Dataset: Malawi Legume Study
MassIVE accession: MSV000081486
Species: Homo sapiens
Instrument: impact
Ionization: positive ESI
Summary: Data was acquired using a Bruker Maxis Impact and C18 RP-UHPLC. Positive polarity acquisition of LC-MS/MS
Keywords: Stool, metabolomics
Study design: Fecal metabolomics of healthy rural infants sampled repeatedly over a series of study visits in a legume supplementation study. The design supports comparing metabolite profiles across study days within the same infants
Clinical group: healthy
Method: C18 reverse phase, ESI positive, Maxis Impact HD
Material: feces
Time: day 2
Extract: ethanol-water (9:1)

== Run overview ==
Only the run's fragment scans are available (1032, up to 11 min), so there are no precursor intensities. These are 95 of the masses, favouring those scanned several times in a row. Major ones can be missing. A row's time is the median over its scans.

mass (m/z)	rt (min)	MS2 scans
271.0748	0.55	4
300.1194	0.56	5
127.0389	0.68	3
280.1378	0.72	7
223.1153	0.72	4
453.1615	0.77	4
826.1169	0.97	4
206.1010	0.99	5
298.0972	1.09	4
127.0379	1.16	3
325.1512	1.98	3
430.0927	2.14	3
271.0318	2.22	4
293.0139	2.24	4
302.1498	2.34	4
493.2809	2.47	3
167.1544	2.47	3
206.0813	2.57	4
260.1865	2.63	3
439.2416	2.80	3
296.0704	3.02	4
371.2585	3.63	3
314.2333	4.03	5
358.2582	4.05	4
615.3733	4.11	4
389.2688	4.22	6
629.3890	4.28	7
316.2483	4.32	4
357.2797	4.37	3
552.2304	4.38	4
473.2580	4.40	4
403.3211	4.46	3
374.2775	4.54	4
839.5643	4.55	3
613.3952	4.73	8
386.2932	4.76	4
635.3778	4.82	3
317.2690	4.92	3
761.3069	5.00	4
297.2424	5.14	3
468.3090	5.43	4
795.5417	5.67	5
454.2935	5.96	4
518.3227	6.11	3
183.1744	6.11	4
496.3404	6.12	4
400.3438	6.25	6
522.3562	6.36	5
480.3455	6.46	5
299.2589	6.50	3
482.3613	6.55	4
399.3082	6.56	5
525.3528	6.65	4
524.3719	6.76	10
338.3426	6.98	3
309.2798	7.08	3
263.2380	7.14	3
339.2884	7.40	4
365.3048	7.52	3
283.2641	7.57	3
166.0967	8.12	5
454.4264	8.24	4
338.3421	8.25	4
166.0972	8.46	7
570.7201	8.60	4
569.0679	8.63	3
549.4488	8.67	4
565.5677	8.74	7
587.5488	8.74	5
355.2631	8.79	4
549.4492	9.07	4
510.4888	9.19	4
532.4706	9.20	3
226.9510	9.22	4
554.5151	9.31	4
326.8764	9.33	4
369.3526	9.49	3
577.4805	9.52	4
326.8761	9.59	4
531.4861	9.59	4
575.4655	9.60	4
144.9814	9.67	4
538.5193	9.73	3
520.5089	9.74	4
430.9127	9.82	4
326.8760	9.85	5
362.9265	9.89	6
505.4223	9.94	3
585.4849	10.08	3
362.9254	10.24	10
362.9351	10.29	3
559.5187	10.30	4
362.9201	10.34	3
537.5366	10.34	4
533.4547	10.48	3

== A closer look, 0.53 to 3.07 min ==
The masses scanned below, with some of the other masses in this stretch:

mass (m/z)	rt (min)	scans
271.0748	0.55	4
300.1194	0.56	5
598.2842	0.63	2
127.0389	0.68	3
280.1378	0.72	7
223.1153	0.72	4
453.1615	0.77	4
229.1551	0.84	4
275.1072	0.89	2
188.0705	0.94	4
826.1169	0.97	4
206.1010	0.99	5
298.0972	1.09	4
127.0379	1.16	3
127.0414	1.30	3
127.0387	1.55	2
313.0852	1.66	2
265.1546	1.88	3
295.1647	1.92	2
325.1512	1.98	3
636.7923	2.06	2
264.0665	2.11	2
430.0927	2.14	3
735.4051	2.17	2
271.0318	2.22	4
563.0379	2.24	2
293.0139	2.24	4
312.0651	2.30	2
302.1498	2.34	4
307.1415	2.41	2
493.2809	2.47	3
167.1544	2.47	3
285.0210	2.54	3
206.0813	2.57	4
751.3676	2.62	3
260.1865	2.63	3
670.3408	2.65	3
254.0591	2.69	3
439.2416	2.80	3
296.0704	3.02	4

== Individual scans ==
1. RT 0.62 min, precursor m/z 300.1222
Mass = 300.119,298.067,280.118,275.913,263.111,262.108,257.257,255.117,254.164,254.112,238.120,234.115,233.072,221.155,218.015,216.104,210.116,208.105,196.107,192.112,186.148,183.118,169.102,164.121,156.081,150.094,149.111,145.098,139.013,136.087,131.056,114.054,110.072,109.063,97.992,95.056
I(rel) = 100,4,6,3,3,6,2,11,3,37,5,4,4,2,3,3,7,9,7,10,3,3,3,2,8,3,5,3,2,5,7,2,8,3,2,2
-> Low-mass fragments fit 156.081 C11H10N+, 114.054 C5H8NO2+. No confident formula. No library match.

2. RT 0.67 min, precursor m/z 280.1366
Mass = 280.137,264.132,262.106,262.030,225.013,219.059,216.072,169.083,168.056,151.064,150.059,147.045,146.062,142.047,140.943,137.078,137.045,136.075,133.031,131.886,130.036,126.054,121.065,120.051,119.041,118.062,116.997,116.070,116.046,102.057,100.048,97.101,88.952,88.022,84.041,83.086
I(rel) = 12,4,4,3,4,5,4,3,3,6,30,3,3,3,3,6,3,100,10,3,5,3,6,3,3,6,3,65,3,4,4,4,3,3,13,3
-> Low-mass fragments fit 121.065 C8H9O+, 116.070 C5H10NO2+. No confident formula. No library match.

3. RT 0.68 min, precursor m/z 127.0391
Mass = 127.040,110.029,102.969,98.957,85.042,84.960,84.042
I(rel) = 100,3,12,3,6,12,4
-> Tentative composition C6H7O3+. A better scan would help confirm this.

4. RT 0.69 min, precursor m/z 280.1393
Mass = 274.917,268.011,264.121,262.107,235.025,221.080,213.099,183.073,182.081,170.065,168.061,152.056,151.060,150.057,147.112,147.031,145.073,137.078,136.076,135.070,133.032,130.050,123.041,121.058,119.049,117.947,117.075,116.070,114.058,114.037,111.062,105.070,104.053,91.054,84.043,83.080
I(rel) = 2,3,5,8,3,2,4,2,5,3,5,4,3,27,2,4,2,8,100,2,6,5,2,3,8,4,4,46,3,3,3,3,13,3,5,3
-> Low-mass fragments fit 116.070 C5H10NO2+. Tentative formulas, best first: C12H26NO2S2+ 0.41; C11H22NO7+ 0.41. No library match.

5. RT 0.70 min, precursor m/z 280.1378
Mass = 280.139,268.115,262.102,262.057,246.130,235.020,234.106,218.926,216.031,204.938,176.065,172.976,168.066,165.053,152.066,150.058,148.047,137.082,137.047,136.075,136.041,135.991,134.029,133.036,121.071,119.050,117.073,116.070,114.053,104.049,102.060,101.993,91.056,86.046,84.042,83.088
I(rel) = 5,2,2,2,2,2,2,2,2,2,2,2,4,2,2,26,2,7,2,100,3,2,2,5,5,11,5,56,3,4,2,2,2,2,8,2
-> Low-mass fragments fit 116.070 C5H10NO2+. Tentative formulas, best first: C11H22NO7+ 0.18. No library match.

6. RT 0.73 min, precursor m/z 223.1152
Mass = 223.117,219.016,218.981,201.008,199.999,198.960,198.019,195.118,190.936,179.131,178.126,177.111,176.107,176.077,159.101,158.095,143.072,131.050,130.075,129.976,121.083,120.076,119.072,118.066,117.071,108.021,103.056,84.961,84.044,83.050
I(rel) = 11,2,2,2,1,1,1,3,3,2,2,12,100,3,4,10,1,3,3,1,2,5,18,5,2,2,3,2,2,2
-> No confident formula. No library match.

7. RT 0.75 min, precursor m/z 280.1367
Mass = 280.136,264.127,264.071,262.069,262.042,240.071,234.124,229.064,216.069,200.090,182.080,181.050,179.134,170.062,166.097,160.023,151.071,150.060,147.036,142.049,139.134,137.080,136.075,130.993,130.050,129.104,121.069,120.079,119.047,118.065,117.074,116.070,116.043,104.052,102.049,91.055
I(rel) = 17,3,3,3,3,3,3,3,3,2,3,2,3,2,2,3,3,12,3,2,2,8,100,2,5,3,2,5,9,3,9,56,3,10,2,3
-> Tentative formulas, best first: C15H22NO2S+ 0.51. The first would be C15H21NO2S as [M+H]+. Under C15H22NO2S+: assigned product ions: 136.075 C8H10NO+, 116.070 C5H10NO2+, 104.052 C4H10NS+. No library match.

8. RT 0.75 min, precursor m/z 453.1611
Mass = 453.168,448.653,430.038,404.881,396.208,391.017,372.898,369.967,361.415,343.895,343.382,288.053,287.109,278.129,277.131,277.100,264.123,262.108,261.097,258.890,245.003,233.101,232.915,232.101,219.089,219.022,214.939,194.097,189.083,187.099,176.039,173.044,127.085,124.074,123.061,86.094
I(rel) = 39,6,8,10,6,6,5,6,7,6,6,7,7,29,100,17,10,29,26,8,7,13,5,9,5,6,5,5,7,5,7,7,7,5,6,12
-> C19H25N4O9+; most likely C19H24N4O9 as [M+H]+. No structure assigned. A better scan would help confirm this.

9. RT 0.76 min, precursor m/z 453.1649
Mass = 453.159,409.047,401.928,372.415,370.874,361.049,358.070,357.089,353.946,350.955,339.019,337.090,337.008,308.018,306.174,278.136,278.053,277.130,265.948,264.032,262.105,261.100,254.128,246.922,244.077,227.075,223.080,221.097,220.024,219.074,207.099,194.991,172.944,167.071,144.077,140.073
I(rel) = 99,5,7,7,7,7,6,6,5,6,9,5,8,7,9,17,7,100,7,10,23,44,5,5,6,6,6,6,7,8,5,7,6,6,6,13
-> Low-mass fragments fit 144.077 C5H10N3O2+. Tentative formulas, best first: C24H25N2O7+ 0.10. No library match.

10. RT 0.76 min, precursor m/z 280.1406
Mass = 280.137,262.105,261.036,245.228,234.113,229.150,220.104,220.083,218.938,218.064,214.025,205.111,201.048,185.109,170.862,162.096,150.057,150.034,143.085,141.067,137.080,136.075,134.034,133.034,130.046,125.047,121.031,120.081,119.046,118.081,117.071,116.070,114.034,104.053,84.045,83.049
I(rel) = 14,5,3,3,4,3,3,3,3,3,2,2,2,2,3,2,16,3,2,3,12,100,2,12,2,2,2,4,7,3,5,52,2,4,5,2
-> Low-mass fragments fit 116.070 C5H10NO2+, 84.045 C4H6NO+. No confident formula. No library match.

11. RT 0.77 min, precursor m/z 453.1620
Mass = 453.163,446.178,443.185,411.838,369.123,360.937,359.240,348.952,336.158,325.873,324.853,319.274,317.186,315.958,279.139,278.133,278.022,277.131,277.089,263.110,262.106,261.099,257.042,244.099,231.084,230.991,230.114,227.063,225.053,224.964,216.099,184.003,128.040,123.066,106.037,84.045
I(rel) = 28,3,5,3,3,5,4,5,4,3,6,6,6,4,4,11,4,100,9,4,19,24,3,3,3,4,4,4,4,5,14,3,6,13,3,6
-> C19H25N4O9+; most likely C19H24N4O9 as [M+H]+. No structure assigned. A better scan would help confirm this.

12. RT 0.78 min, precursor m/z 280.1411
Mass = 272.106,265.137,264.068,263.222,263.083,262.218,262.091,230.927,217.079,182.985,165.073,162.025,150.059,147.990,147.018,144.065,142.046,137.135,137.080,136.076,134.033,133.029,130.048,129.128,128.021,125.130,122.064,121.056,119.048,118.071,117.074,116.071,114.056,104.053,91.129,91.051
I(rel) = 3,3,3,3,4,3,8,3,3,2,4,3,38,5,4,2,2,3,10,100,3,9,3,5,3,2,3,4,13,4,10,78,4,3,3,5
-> Low-mass fragments fit 136.076 C8H10NO+, 129.128 C8H17O+, 116.071 C5H10NO2+. No confident formula. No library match.

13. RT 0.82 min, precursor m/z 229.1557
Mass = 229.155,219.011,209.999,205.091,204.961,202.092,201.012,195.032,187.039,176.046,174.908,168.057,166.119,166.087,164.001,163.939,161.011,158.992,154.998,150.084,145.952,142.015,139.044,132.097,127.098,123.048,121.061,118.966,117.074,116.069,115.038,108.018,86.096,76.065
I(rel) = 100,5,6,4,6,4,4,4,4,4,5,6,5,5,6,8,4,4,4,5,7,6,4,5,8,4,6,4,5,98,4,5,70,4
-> Peaks explained: 121.061 C3H9N2O3+, 115.038 C5H7O3+, 86.096 C5H12N+. Tentative composition C11H21N2O3+.

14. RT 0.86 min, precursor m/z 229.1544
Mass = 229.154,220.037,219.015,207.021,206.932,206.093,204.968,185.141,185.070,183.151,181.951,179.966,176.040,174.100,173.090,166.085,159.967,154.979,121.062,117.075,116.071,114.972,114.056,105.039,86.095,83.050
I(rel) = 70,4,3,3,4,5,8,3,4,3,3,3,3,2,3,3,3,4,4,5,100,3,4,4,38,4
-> C11H21N2O3+; most likely C11H20N2O3 as [M+H]+. No structure assigned. Class: Carboxylic acids and derivatives. A better scan would help confirm this.
Candidates for C11H20N2O3 [M+H]+, with the chance of each:
  H-Ile-Pro-OH, CCC(C)C(N)C(=O)N1CCCC1C(=O)O 9%
  Leucylproline, CC(C)CC(N)C(=O)N1CCCC1C(=O)O 7%
  none of these 84%

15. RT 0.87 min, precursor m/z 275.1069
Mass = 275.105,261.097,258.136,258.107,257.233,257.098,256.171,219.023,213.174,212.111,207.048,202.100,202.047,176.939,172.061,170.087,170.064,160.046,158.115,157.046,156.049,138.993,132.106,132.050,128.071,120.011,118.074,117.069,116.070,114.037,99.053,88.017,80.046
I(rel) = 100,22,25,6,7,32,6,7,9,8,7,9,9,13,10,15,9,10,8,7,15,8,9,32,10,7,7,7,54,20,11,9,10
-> Ion formula C11H19N2O4S+; adduct and structure open. A better scan would help confirm this.

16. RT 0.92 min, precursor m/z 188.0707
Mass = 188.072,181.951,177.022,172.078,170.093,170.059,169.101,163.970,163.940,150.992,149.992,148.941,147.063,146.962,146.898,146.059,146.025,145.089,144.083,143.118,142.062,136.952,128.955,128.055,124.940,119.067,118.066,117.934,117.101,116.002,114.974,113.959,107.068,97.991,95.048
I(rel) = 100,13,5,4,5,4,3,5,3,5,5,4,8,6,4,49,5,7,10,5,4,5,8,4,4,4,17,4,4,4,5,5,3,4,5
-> Losses from the precursor: C2H2O to 146.059. Fragments: 146.059 C9H8NO+, 118.066 C8H8N+, 95.048 C6H7O+. Ion formula C11H10NO2+; adduct and structure open.

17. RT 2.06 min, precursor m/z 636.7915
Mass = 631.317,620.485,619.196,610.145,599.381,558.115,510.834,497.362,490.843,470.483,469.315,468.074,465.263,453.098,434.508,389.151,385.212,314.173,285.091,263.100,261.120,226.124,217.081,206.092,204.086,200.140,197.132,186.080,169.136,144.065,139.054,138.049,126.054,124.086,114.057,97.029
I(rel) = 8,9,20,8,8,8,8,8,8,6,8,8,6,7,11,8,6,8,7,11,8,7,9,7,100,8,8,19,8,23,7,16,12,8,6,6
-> Low-mass fragments fit 144.065 C6H10NO3+, 124.086 C6H10N3+. No confident formula. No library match.

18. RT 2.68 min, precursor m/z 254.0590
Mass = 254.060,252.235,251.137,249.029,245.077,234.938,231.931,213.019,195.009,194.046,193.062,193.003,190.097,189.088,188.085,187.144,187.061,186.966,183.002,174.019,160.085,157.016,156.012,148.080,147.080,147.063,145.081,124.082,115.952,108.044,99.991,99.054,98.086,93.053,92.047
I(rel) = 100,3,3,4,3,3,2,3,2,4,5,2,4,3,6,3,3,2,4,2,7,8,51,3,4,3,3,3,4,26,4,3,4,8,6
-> Fragments: 190.097 C10H12N3O+, 156.012 C6H6NO2S+, 108.044 C6H6NO+, 99.054 C4H7N2O+. C10H12N3O3S+; most likely C10H11N3O3S as [M+H]+. No structure assigned. Class: Benzene and substituted derivatives.

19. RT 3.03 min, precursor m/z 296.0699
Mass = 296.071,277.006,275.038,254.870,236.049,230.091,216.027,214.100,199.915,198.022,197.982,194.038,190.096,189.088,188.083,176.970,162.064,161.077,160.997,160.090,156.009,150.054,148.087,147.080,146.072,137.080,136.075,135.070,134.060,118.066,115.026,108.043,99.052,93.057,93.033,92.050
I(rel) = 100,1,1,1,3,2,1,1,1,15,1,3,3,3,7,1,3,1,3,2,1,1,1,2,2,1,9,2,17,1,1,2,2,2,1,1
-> Assigned product ions: 198.022 C8H8NO3S+, 194.038 C8H8N3OS+, 136.075 C8H10NO+, 134.060 C8H8NO+. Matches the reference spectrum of Acetyl-sulfamethoxazole. Formula C12H13N3O4S, ion [M+H]+, structure CC(=O)Nc1ccc(S(=O)(=O)Nc2cc(C)on2)cc1.

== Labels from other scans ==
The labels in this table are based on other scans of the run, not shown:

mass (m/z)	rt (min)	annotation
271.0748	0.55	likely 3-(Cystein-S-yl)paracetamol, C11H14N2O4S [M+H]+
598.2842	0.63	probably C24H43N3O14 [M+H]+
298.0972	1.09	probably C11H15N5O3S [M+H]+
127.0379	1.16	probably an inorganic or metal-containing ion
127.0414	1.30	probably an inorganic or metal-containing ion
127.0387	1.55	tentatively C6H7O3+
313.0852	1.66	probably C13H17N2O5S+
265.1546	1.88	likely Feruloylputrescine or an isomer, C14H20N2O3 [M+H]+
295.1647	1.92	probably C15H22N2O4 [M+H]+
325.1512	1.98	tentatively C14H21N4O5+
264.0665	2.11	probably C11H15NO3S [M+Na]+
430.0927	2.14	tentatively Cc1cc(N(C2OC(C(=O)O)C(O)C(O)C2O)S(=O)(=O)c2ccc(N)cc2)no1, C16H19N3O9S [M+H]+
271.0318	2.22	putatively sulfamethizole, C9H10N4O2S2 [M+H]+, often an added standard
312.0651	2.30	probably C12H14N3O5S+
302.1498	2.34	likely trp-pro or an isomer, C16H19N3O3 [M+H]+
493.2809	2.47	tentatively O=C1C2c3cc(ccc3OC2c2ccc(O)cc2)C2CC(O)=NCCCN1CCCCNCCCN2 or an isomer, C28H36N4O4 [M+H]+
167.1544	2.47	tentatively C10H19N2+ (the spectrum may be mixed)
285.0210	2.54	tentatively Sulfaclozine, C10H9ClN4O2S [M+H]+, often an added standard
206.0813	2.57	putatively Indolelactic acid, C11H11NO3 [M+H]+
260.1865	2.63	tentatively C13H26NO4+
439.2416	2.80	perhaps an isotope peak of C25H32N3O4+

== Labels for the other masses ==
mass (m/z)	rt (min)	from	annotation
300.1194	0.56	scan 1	no label
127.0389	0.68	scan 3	tentatively C6H7O3+
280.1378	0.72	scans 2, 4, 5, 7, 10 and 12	no label
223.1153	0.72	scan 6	no label
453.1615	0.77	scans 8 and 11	probably C19H24N4O9 [M+H]+
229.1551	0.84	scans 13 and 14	probably C11H20N2O3 [M+H]+
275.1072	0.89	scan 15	probably C11H19N2O4S+
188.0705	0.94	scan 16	probably C11H10NO2+
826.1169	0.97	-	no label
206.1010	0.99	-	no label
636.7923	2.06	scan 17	no label
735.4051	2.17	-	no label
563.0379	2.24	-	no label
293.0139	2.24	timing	probably [M+Na]+ of the molecule that gives 271.0318 (putatively sulfamethizole), often an added standard
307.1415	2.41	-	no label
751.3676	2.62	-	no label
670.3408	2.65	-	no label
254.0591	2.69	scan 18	probably C10H11N3O3S [M+H]+
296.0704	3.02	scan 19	putatively Acetyl-sulfamethoxazole, C12H13N3O4S [M+H]+

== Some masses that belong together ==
- At 2.22 min, 2 masses probably come from one molecule, putatively sulfamethizole (C9H10N4O2S2), often an added standard: 271.0318 [M+H]+ and 293.0139 [M+Na]+.